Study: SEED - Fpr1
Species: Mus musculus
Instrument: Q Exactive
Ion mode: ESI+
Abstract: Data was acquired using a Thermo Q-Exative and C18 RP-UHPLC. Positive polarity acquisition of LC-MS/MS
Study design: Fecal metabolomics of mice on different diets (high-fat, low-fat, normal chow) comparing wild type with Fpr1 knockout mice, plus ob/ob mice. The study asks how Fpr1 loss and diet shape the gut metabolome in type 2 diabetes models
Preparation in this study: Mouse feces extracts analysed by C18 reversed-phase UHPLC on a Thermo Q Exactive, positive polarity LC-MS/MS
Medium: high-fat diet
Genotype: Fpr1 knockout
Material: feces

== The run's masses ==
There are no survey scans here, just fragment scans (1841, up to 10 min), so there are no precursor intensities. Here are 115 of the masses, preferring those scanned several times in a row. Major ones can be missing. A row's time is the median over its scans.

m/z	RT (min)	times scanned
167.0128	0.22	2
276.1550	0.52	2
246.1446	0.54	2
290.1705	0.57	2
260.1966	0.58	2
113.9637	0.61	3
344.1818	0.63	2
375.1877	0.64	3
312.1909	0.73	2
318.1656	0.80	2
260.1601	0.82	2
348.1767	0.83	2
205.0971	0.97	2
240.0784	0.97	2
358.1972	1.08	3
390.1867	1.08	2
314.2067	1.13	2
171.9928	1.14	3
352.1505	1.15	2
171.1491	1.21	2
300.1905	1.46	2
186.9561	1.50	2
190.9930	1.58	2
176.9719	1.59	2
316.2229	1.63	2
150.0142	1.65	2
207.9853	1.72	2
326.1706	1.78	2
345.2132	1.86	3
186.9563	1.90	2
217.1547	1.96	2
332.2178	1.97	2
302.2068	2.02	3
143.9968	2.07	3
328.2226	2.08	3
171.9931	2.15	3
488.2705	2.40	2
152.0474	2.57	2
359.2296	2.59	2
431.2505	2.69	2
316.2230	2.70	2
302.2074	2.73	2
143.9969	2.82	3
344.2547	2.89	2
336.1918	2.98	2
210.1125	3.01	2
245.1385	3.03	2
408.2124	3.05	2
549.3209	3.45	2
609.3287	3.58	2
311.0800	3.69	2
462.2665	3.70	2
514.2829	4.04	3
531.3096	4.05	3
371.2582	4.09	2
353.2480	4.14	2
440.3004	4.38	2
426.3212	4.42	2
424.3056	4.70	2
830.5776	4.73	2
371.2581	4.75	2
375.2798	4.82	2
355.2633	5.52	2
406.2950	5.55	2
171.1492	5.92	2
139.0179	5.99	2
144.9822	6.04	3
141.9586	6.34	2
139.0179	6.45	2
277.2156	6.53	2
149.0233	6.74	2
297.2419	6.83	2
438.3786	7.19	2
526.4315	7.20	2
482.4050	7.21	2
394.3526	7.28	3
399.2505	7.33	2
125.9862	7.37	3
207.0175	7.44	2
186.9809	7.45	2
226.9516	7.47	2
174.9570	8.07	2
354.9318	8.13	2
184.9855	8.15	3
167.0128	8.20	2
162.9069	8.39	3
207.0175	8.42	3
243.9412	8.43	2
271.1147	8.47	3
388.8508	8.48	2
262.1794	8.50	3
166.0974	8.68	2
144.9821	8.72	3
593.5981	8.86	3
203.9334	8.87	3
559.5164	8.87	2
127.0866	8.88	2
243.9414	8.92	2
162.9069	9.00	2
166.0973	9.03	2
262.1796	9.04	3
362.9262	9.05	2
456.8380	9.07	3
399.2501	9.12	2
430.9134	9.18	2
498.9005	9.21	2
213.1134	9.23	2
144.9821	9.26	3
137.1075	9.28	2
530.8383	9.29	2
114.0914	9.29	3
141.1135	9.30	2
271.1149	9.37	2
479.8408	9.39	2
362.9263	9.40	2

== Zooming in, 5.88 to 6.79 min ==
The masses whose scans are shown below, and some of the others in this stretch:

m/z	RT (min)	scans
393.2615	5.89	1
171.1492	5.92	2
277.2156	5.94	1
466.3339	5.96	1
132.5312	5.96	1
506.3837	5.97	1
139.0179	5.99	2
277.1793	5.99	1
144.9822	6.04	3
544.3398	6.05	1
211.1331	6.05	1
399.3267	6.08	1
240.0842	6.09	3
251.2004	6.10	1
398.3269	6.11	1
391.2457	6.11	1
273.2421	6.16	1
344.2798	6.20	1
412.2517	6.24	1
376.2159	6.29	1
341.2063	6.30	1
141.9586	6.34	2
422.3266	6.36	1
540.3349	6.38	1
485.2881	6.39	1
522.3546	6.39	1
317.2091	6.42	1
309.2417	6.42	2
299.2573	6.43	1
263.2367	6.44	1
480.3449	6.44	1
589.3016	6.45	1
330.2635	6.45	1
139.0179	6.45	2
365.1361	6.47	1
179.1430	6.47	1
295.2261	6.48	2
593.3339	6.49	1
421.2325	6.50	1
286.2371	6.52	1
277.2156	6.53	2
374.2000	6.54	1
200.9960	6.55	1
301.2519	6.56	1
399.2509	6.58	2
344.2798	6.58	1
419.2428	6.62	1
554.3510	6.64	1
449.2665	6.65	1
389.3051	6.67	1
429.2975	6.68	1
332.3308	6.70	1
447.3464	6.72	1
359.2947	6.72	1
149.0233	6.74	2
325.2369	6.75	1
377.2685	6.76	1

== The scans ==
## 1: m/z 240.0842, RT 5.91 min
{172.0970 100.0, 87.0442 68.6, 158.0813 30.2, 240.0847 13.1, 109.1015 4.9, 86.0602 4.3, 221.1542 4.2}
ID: Ion formula probably C9H15NNaO5+. This ion alone may not settle the call. Confidence 0.87.
Peaks: 240.0847: C9H15NNaO5+ (precursor) | 172.0970: C8H14NO3+ (CHNaO2 lost) | 158.0813: C7H12NO3+ (C2H3NaO2 lost) | 109.1015: C8H13+ | 87.0442: C4H7O2+ | 86.0602: C4H8NO+

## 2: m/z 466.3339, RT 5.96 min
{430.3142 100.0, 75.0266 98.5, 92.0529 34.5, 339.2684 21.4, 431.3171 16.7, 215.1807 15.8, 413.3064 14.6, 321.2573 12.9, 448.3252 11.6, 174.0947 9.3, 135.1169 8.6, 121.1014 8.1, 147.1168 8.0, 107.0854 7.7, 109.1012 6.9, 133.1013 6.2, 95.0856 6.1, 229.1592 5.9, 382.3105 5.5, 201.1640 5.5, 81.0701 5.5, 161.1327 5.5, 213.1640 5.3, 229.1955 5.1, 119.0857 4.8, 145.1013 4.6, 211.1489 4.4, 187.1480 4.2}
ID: Ion C27H48NO3S+, likely [M+H]+ of C27H47NO3S; structure open. Confidence 0.84. Class: Steroids and steroid derivatives.
Ranked candidates for C27H47NO3S [M+H]+: 0.16 CSCCNC(=O)CCC(C)C1CCC2C3CCC4CC(O)CCC4(C)C3CC(O)C12C | 0.11 CSCCNC(=O)CCC(C)C1CCC2C3C(O)CC4CC(O)CCC4(C)C3CCC12C | 0.03 CSCCNC(=O)CCC(C)C1CCC2C3CC(O)C4CC(O)CCC4(C)C3CCC12C (in silico) | 0.70 not listed
Peaks: 448.3252: C27H46NO2S+ (H2O lost) | 430.3142: C27H44NOS+ (2 H2O lost) | 382.3105: C26H40NO+ | 339.2684: C24H35O+ | 321.2573: C24H33+ | 229.1955: C17H25+ | 229.1592: C16H21O+ | 213.1640: C16H21+ | 211.1489: C16H19+ | 201.1640: C15H21+ | 187.1480: C14H19+ | 174.0947: C8H16NOS+ | 161.1327: C12H17+ | 147.1168: C11H15+ | 145.1013: C11H13+ | 135.1169: C10H15+ | 133.1013: C10H13+ | 121.1014: C9H13+ | 119.0857: C9H11+ | 109.1012: C8H13+ | 107.0854: C8H11+ | 95.0856: C7H11+ | 92.0529: C3H10NS+ | 81.0701: C6H9+ | 75.0266: C3H7S+

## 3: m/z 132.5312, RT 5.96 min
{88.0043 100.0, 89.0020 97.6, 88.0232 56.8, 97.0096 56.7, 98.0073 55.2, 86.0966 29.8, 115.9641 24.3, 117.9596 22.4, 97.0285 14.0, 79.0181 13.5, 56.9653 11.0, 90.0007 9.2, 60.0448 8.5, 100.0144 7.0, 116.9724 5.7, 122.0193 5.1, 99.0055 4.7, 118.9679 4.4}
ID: Not annotated.

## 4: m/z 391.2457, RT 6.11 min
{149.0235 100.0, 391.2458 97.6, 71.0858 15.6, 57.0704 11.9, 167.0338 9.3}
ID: By mass alone: 71.0858 C5H11+, 57.0704 C4H9+. Tentative formulas, best first: C21H36NaO5+ 0.13.

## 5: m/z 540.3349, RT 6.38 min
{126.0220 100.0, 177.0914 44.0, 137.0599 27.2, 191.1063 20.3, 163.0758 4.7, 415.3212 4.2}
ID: Ion formula C29H50NO6S+; adduct and structure open. Confidence 0.95. Class: Prenol lipids.
Ranked candidates for C29H49NO6S [M+H]+: 0.14 Cc1cc(O)cc2c1OC(C)(CCCC(C)CCCC(C)CCCC(C)C(=O)NCCS(=O)(=O)O)CC2 (in silico) | 0.86 not listed
Peaks: 415.3212: C27H43O3+ | 191.1063: C12H15O2+ | 177.0914: C11H13O2+ | 163.0758: C10H11O2+ | 137.0599: C8H9O2+ | 126.0220: C2H8NO3S+

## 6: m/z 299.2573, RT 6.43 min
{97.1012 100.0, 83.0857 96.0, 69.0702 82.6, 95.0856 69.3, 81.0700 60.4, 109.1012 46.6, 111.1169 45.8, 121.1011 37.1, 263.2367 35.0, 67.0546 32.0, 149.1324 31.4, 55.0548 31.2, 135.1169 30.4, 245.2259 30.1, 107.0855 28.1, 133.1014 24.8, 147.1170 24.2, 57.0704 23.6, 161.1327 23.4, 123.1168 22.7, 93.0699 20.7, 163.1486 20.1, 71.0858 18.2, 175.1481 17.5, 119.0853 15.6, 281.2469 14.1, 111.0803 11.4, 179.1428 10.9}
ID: Ion formula C18H35O3+; adduct and structure open. Confidence 1.00.
Peaks: 281.2469: C18H33O2+ (H2O lost) | 263.2367: C18H31O+ (2 H2O lost) | 245.2259: C18H29+ (3 H2O lost) | 163.1486: C12H19+ | 161.1327: C12H17+ | 149.1324: C11H17+ | 147.1170: C11H15+ | 135.1169: C10H15+ | 133.1014: C10H13+ | 123.1168: C9H15+ | 121.1011: C9H13+ | 119.0853: C9H11+ | 111.1169: C8H15+ | 111.0803: C7H11O+ | 109.1012: C8H13+ | 107.0855: C8H11+ | 97.1012: C7H13+ | 95.0856: C7H11+ | 93.0699: C7H9+ | 83.0857: C6H11+ | 81.0700: C6H9+ | 71.0858: C5H11+ | 69.0702: C5H9+ | 67.0546: C5H7+ | 57.0704: C4H9+ | 55.0548: C4H7+

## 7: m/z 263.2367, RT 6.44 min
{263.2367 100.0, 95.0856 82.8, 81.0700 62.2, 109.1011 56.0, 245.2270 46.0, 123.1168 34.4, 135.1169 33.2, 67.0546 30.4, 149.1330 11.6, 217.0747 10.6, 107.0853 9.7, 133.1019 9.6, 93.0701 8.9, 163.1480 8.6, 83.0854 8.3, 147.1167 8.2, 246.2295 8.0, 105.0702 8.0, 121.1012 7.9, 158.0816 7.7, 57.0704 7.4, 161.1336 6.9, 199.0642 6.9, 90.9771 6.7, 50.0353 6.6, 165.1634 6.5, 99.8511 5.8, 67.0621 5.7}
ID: Ion formula C18H31O+; adduct and structure open. Confidence 1.00. Class: Fatty Acyls.
Peaks: 263.2367: C18H31O+ (precursor) | 245.2270: C18H29+ (H2O lost) | 165.1634: C12H21+ (C6H10O lost) | 163.1480: C12H19+ | 149.1330: C11H17+ | 147.1167: C11H15+ | 135.1169: C10H15+ | 133.1019: C10H13+ | 123.1168: C9H15+ | 121.1012: C9H13+ | 109.1011: C8H13+ | 107.0853: C8H11+ | 105.0702: C8H9+ | 95.0856: C7H11+ | 93.0701: C7H9+ | 83.0854: C6H11+ | 81.0700: C6H9+ | 67.0546: C5H7+ | 57.0704: C4H9+

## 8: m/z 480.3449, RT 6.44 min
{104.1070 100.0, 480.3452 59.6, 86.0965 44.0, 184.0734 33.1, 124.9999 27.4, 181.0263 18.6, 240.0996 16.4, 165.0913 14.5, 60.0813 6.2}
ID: Ion formula C24H51NO6P+; adduct and structure open. Confidence 1.00. Class: Glycerophospholipids.
Peaks: 480.3452: C24H51NO6P+ (precursor) | 240.0996: C8H19NO5P+ | 184.0734: C5H15NO4P+ | 181.0263: C5H10O5P+ | 165.0913: C10H13O2+ | 124.9999: C2H6O4P+ | 104.1070: C5H14NO+ | 86.0965: C5H12N+ | 60.0813: C3H10N+

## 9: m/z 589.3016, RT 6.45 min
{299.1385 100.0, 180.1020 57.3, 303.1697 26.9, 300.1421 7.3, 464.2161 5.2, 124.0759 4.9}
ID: [M+H]+ of C33H40N4O6; a weak lead is C=CC1=C(C)C(Cc2[nH]c(Cc3[nH]c(C=C4NC(=O)C(C)=C4CC)c(C)c3CCC(=O)O)c(CCC(=O)O)c2C)NC1=O or something close to it. Confidence 0.51. Class: Tetrapyrroles and derivatives.
Peaks: 303.1697: C17H23N2O3+ | 299.1385: C17H19N2O3+ | 180.1020: C10H14NO2+ | 124.0759: C7H10NO+

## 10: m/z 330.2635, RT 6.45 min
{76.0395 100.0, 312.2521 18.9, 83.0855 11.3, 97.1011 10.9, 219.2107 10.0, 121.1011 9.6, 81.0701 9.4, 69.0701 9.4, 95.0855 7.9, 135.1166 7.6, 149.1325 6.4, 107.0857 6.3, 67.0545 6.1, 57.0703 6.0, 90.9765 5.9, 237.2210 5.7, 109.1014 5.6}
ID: Putatively 3-hydroxyhexadecanoyl glycine (C18H35NO4, [M+H]+): CCCCCCCCCCCCCC(O)CC(=O)NCC(=O)O The spectrum does not place double bonds or branches. Class: Organic acids and derivatives / Carboxylic acids and derivatives.
Peaks: 237.2210: C16H29O+ (C2H7NO3 lost) | 219.2107: C16H27+ | 149.1325: C11H17+ | 135.1166: C10H15+ | 121.1011: C9H13+ | 109.1014: C8H13+ | 107.0857: C8H11+ | 97.1011: C7H13+ | 95.0855: C7H11+ | 83.0855: C6H11+ | 81.0701: C6H9+ | 76.0395: C2H6NO2+ | 69.0701: C5H9+ | 67.0545: C5H7+ | 57.0703: C4H9+

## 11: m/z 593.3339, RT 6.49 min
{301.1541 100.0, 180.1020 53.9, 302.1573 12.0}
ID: Ion formula C33H45N4O6+; adduct and structure open. Confidence 1.00. Class: Tetrapyrroles and derivatives.
Peaks: 301.1541: C17H21N2O3+ | 180.1020: C10H14NO2+

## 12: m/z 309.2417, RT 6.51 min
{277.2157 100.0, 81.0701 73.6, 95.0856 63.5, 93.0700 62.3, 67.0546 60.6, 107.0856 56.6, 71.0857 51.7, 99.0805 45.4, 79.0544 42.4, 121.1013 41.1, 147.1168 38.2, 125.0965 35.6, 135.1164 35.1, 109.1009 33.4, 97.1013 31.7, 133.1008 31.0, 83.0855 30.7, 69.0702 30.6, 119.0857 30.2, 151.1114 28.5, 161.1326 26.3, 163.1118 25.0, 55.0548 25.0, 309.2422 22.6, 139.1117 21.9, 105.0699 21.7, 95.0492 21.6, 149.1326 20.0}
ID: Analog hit: FA 18:3;O | [M+H]+ | delta +14.0157 | +CH2. That gives C19H32O3 ([M+H]+). Likely change: one more CH2 (methylated form or homolog). The formula is firmer than the structure.
Peaks: 309.2422: C19H33O3+ (precursor) | 277.2157: C18H29O2+ (CH4O lost) | 163.1118: C11H15O+ | 161.1326: C12H17+ | 151.1114: C10H15O+ | 149.1326: C11H17+ | 147.1168: C11H15+ | 139.1117: C9H15O+ | 135.1164: C10H15+ | 133.1008: C10H13+ | 125.0965: C8H13O+ | 121.1013: C9H13+ | 119.0857: C9H11+ | 109.1009: C8H13+ | 107.0856: C8H11+ | 105.0699: C8H9+ | 99.0805: C6H11O+ | 97.1013: C7H13+ | 95.0856: C7H11+ | 95.0492: C6H7O+ | 93.0700: C7H9+ | 83.0855: C6H11+ | 81.0701: C6H9+ | 79.0544: C6H7+ | 71.0857: C5H11+ | 69.0702: C5H9+ | 67.0546: C5H7+ | 55.0548: C4H7+

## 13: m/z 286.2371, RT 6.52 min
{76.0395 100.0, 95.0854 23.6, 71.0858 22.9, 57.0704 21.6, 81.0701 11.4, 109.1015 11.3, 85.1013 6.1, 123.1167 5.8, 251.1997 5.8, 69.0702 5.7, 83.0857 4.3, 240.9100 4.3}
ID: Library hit: Gly-C14:0; C16H31NO3; [M+H]+; CCCCCCCCCCCCCC(=O)NCC(=O)O. Branching and double-bond position are not determined by this spectrum. Compound class: Carboxylic acids and derivatives.
Peaks: 123.1167: C9H15+ | 109.1015: C8H13+ | 95.0854: C7H11+ | 85.1013: C6H13+ | 83.0857: C6H11+ | 81.0701: C6H9+ | 76.0395: C2H6NO2+ | 71.0858: C5H11+ | 69.0702: C5H9+ | 57.0704: C4H9+

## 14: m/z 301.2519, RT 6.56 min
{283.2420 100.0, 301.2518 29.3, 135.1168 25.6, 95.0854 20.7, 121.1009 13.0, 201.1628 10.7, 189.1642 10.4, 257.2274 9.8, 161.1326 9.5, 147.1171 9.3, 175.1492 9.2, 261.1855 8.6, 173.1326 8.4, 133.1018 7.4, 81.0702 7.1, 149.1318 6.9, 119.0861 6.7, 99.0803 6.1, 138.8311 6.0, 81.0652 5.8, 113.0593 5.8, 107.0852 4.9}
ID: Ion formula C21H33O+; adduct and structure open. Confidence 1.00. Class: Steroids and steroid derivatives.
Peaks: 301.2518: C21H33O+ (precursor) | 283.2420: C21H31+ (H2O lost) | 257.2274: C19H29+ (C2H4O lost) | 189.1642: C14H21+ | 175.1492: C13H19+ | 173.1326: C13H17+ | 161.1326: C12H17+ | 149.1318: C11H17+ | 147.1171: C11H15+ | 135.1168: C10H15+ | 133.1018: C10H13+ | 121.1009: C9H13+ | 119.0861: C9H11+ | 107.0852: C8H11+ | 99.0803: C6H11O+ | 95.0854: C7H11+ | 81.0702: C6H9+

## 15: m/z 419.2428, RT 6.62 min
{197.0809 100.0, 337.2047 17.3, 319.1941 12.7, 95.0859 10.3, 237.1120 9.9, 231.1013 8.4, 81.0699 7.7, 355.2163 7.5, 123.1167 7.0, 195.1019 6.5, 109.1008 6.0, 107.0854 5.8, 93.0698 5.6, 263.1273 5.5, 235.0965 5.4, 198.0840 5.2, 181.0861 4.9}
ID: Ion C24H35O6+, likely [M+H]+ of C24H34O6; structure open. Confidence 0.82. Class: Prenol lipids.
Ranked candidates for C24H34O6 [M+H]+: 0.11 COC1=C(OC)C(=O)C(CC=C(C)CCC=C(C)CCCC(C)C(=O)O)=C(C)C1=O (in silico) | 0.89 not listed
Peaks: 263.1273: C15H19O4+ | 237.1120: C13H17O4+ | 235.0965: C13H15O4+ | 231.1013: C14H15O3+ | 197.0809: C10H13O4+ | 195.1019: C11H15O3+ | 181.0861: C10H13O3+ | 123.1167: C9H15+ | 109.1008: C8H13+ | 107.0854: C8H11+ | 95.0859: C7H11+ | 93.0698: C7H9+ | 81.0699: C6H9+

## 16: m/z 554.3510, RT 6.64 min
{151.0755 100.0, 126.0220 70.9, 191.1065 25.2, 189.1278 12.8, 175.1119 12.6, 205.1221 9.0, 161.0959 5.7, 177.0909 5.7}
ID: Ion formula C30H52NO6S+; adduct and structure open. Confidence 0.99. Class: Prenol lipids.
Peaks: 205.1221: C13H17O2+ | 191.1065: C12H15O2+ | 189.1278: C13H17O+ | 177.0909: C11H13O2+ | 175.1119: C12H15O+ | 161.0959: C11H13O+ | 151.0755: C9H11O2+ | 126.0220: C2H8NO3S+

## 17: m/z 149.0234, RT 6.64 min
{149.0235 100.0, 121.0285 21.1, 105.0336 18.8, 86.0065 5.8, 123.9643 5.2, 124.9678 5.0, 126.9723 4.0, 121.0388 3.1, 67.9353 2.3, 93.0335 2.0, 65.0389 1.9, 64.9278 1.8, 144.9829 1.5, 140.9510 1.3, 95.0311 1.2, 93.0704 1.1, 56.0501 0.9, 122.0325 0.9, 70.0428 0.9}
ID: Ion formula C8H5O3+; adduct and structure open. Confidence 1.00.
Peaks: 149.0235: C8H5O3+ (precursor) | 121.0285: C7H5O2+ (CO lost) | 105.0336: C7H5O+ (CO2 lost) | 93.0335: C6H5O+ (C2O2 lost) | 65.0389: C5H5+ (C3O3 lost)

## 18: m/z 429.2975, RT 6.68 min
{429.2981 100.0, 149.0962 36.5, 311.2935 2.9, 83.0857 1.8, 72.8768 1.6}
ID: [M+Na]+ of C25H42O4; probably Methyl Deoxycholate, COC(=O)CCC(C)C1CCC2C3CCC4CC(O)CCC4(C)C3CC(O)C12C or a near isomer. Confidence 0.73. Class: Steroids and steroid derivatives. This ion alone may not settle the call.
Peaks: 429.2981: C25H42NaO4+ (precursor) | 311.2935: C20H39O2+ | 149.0962: C10H13O+ | 83.0857: C6H11+

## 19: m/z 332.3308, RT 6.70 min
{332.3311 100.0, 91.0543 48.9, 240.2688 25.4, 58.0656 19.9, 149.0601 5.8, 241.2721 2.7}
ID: Ion formula C23H42N+; adduct and structure open. Confidence 1.00. Class: Benzene and substituted derivatives.
Peaks: 332.3311: C23H42N+ (precursor) | 240.2688: C16H34N+ (C7H8 lost) | 91.0543: C7H7+ | 58.0656: C3H8N+

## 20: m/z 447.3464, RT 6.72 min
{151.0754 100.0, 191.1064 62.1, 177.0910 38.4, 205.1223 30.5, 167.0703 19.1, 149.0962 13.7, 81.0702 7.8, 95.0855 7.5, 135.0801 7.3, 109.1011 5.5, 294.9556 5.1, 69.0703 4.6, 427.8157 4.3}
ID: Ion formula C28H47O4+; adduct and structure open. Confidence 1.00. Class: Prenol lipids.
Peaks: 205.1223: C13H17O2+ | 191.1064: C12H15O2+ | 177.0910: C11H13O2+ | 167.0703: C9H11O3+ | 151.0754: C9H11O2+ | 149.0962: C10H13O+ | 135.0801: C9H11O+ | 109.1011: C8H13+ | 95.0855: C7H11+ | 81.0702: C6H9+ | 69.0703: C5H9+

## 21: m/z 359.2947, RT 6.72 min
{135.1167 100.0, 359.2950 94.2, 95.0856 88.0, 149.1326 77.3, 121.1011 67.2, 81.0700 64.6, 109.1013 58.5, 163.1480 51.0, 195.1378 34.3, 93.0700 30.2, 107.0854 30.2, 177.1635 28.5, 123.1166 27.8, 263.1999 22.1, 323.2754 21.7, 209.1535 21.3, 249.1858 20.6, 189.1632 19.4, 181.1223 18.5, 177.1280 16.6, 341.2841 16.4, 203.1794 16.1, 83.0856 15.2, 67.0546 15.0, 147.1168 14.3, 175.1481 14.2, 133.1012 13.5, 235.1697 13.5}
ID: Ion formula C24H39O2+; adduct and structure open. Confidence 1.00. Class: Steroids and steroid derivatives.
Peaks: 359.2950: C24H39O2+ (precursor) | 341.2841: C24H37O+ (H2O lost) | 263.1999: C17H27O2+ (C7H12 lost) | 249.1858: C16H25O2+ | 235.1697: C15H23O2+ | 209.1535: C13H21O2+ | 203.1794: C15H23+ | 195.1378: C12H19O2+ | 189.1632: C14H21+ | 181.1223: C11H17O2+ | 177.1635: C13H21+ | 177.1280: C12H17O+ | 175.1481: C13H19+ | 163.1480: C12H19+ | 149.1326: C11H17+ | 147.1168: C11H15+ | 135.1167: C10H15+ | 133.1012: C10H13+ | 123.1166: C9H15+ | 121.1011: C9H13+ | 109.1013: C8H13+ | 107.0854: C8H11+ | 95.0856: C7H11+ | 93.0700: C7H9+ | 83.0856: C6H11+ | 81.0700: C6H9+ | 67.0546: C5H7+

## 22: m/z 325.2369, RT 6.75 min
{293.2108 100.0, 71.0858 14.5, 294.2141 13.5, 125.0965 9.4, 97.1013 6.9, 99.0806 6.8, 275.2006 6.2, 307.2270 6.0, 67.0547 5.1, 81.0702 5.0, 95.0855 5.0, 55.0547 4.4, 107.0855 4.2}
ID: Tentatively the lipid FA 18:3;O2 methyl ester (C19H32O4, [M+H]+). Confidence 0.67.
Peaks: 307.2270: C19H31O3+ (H2O lost) | 293.2108: C18H29O3+ (CH4O lost) | 275.2006: C18H27O2+ | 125.0965: C8H13O+ | 107.0855: C8H11+ | 99.0806: C6H11O+ | 97.1013: C7H13+ | 95.0855: C7H11+ | 81.0702: C6H9+ | 71.0858: C5H11+ | 67.0547: C5H7+ | 55.0547: C4H7+

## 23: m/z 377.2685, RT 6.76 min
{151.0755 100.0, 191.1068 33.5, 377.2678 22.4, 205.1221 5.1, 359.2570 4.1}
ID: Ion formula C23H37O4+; adduct and structure open. Confidence 0.96. Class: Benzopyrans.
Peaks: 377.2678: C23H37O4+ (precursor) | 359.2570: C23H35O3+ (H2O lost) | 205.1221: C13H17O2+ | 191.1068: C12H15O2+ | 151.0755: C9H11O2+

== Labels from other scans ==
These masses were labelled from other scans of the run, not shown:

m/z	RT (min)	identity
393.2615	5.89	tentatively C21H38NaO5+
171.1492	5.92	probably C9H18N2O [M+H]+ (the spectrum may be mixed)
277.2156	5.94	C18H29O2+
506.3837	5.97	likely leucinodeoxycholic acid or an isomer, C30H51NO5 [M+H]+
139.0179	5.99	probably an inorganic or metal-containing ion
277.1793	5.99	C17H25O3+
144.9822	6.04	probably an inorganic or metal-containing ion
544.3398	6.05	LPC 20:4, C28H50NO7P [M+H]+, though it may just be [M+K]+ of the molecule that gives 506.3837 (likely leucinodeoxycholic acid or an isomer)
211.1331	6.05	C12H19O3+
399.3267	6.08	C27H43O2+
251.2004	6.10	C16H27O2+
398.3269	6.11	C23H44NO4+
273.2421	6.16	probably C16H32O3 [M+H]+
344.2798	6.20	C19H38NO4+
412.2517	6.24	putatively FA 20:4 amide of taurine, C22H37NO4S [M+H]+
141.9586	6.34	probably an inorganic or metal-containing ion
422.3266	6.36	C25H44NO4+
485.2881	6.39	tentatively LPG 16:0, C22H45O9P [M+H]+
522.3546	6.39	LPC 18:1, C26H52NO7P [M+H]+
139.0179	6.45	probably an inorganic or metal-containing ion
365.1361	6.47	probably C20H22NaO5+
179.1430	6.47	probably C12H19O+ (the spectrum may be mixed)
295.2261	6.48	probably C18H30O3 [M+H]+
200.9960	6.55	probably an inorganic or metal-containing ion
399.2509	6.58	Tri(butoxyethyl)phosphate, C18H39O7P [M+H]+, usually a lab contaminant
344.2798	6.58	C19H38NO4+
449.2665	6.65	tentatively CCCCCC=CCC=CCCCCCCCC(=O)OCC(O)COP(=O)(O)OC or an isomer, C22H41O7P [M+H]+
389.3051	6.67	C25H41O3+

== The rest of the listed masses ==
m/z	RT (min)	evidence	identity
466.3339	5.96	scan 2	probably C27H47NO3S [M+H]+
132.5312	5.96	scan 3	unlabelled
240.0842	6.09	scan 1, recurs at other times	tentatively C9H15NNaO5+ (perhaps background, or a peak's tail)
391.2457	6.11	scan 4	unlabelled
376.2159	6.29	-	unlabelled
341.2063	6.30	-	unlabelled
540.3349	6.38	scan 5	C29H50NO6S+
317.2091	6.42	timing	probably [M+Na]+ of the molecule that gives 295.2261 (C18H30O3)
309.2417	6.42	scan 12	probably C19H32O3 [M+H]+
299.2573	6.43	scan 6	C18H35O3+
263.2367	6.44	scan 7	C18H31O+
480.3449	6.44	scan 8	C24H51NO6P+
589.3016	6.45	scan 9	tentatively C=CC1=C(C)C(Cc2[nH]c(Cc3[nH]c(C=C4NC(=O)C(C)=C4CC)c(C)c3CCC(=O)O)c(CCC(=O)O)c2C)NC1=O or an isomer, C33H40N4O6 [M+H]+
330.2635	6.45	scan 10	putatively 3-hydroxyhexadecanoyl glycine or an isomer, C18H35NO4 [M+H]+
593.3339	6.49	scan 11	C33H45N4O6+
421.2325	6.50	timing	probably [M+Na]+ of the molecule that gives 399.2509 (Tri(butoxyethyl)phosphate), usually a lab contaminant
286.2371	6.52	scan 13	putatively Gly-C14:0 or an isomer, C16H31NO3 [M+H]+
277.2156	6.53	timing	probably [M+H-H2O]+ of the molecule that gives 295.2261 (C18H30O3)
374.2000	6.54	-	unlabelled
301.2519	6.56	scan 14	C21H33O+
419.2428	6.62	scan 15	probably C24H34O6 [M+H]+
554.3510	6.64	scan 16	C30H52NO6S+
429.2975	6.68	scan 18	likely Methyl Deoxycholate or an isomer, C25H42O4 [M+Na]+
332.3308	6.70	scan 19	C23H42N+
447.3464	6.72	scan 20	C28H47O4+
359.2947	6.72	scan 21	C24H39O2+
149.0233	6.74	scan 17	C8H5O3+
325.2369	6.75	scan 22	tentatively FA 18:3;O2 methyl ester, C19H32O4 [M+H]+
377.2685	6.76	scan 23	C23H37O4+

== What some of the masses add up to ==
- At 6.48 min, 3 masses probably come from one molecule, C18H30O3: 295.2261 [M+H]+, 317.2091 [M+Na]+ and 277.2156 [M+H-H2O]+.
- At 6.58 min, 2 masses probably come from one molecule, Tri(butoxyethyl)phosphate (C18H39O7P), usually a lab contaminant: 399.2509 [M+H]+ and 421.2325 [M+Na]+.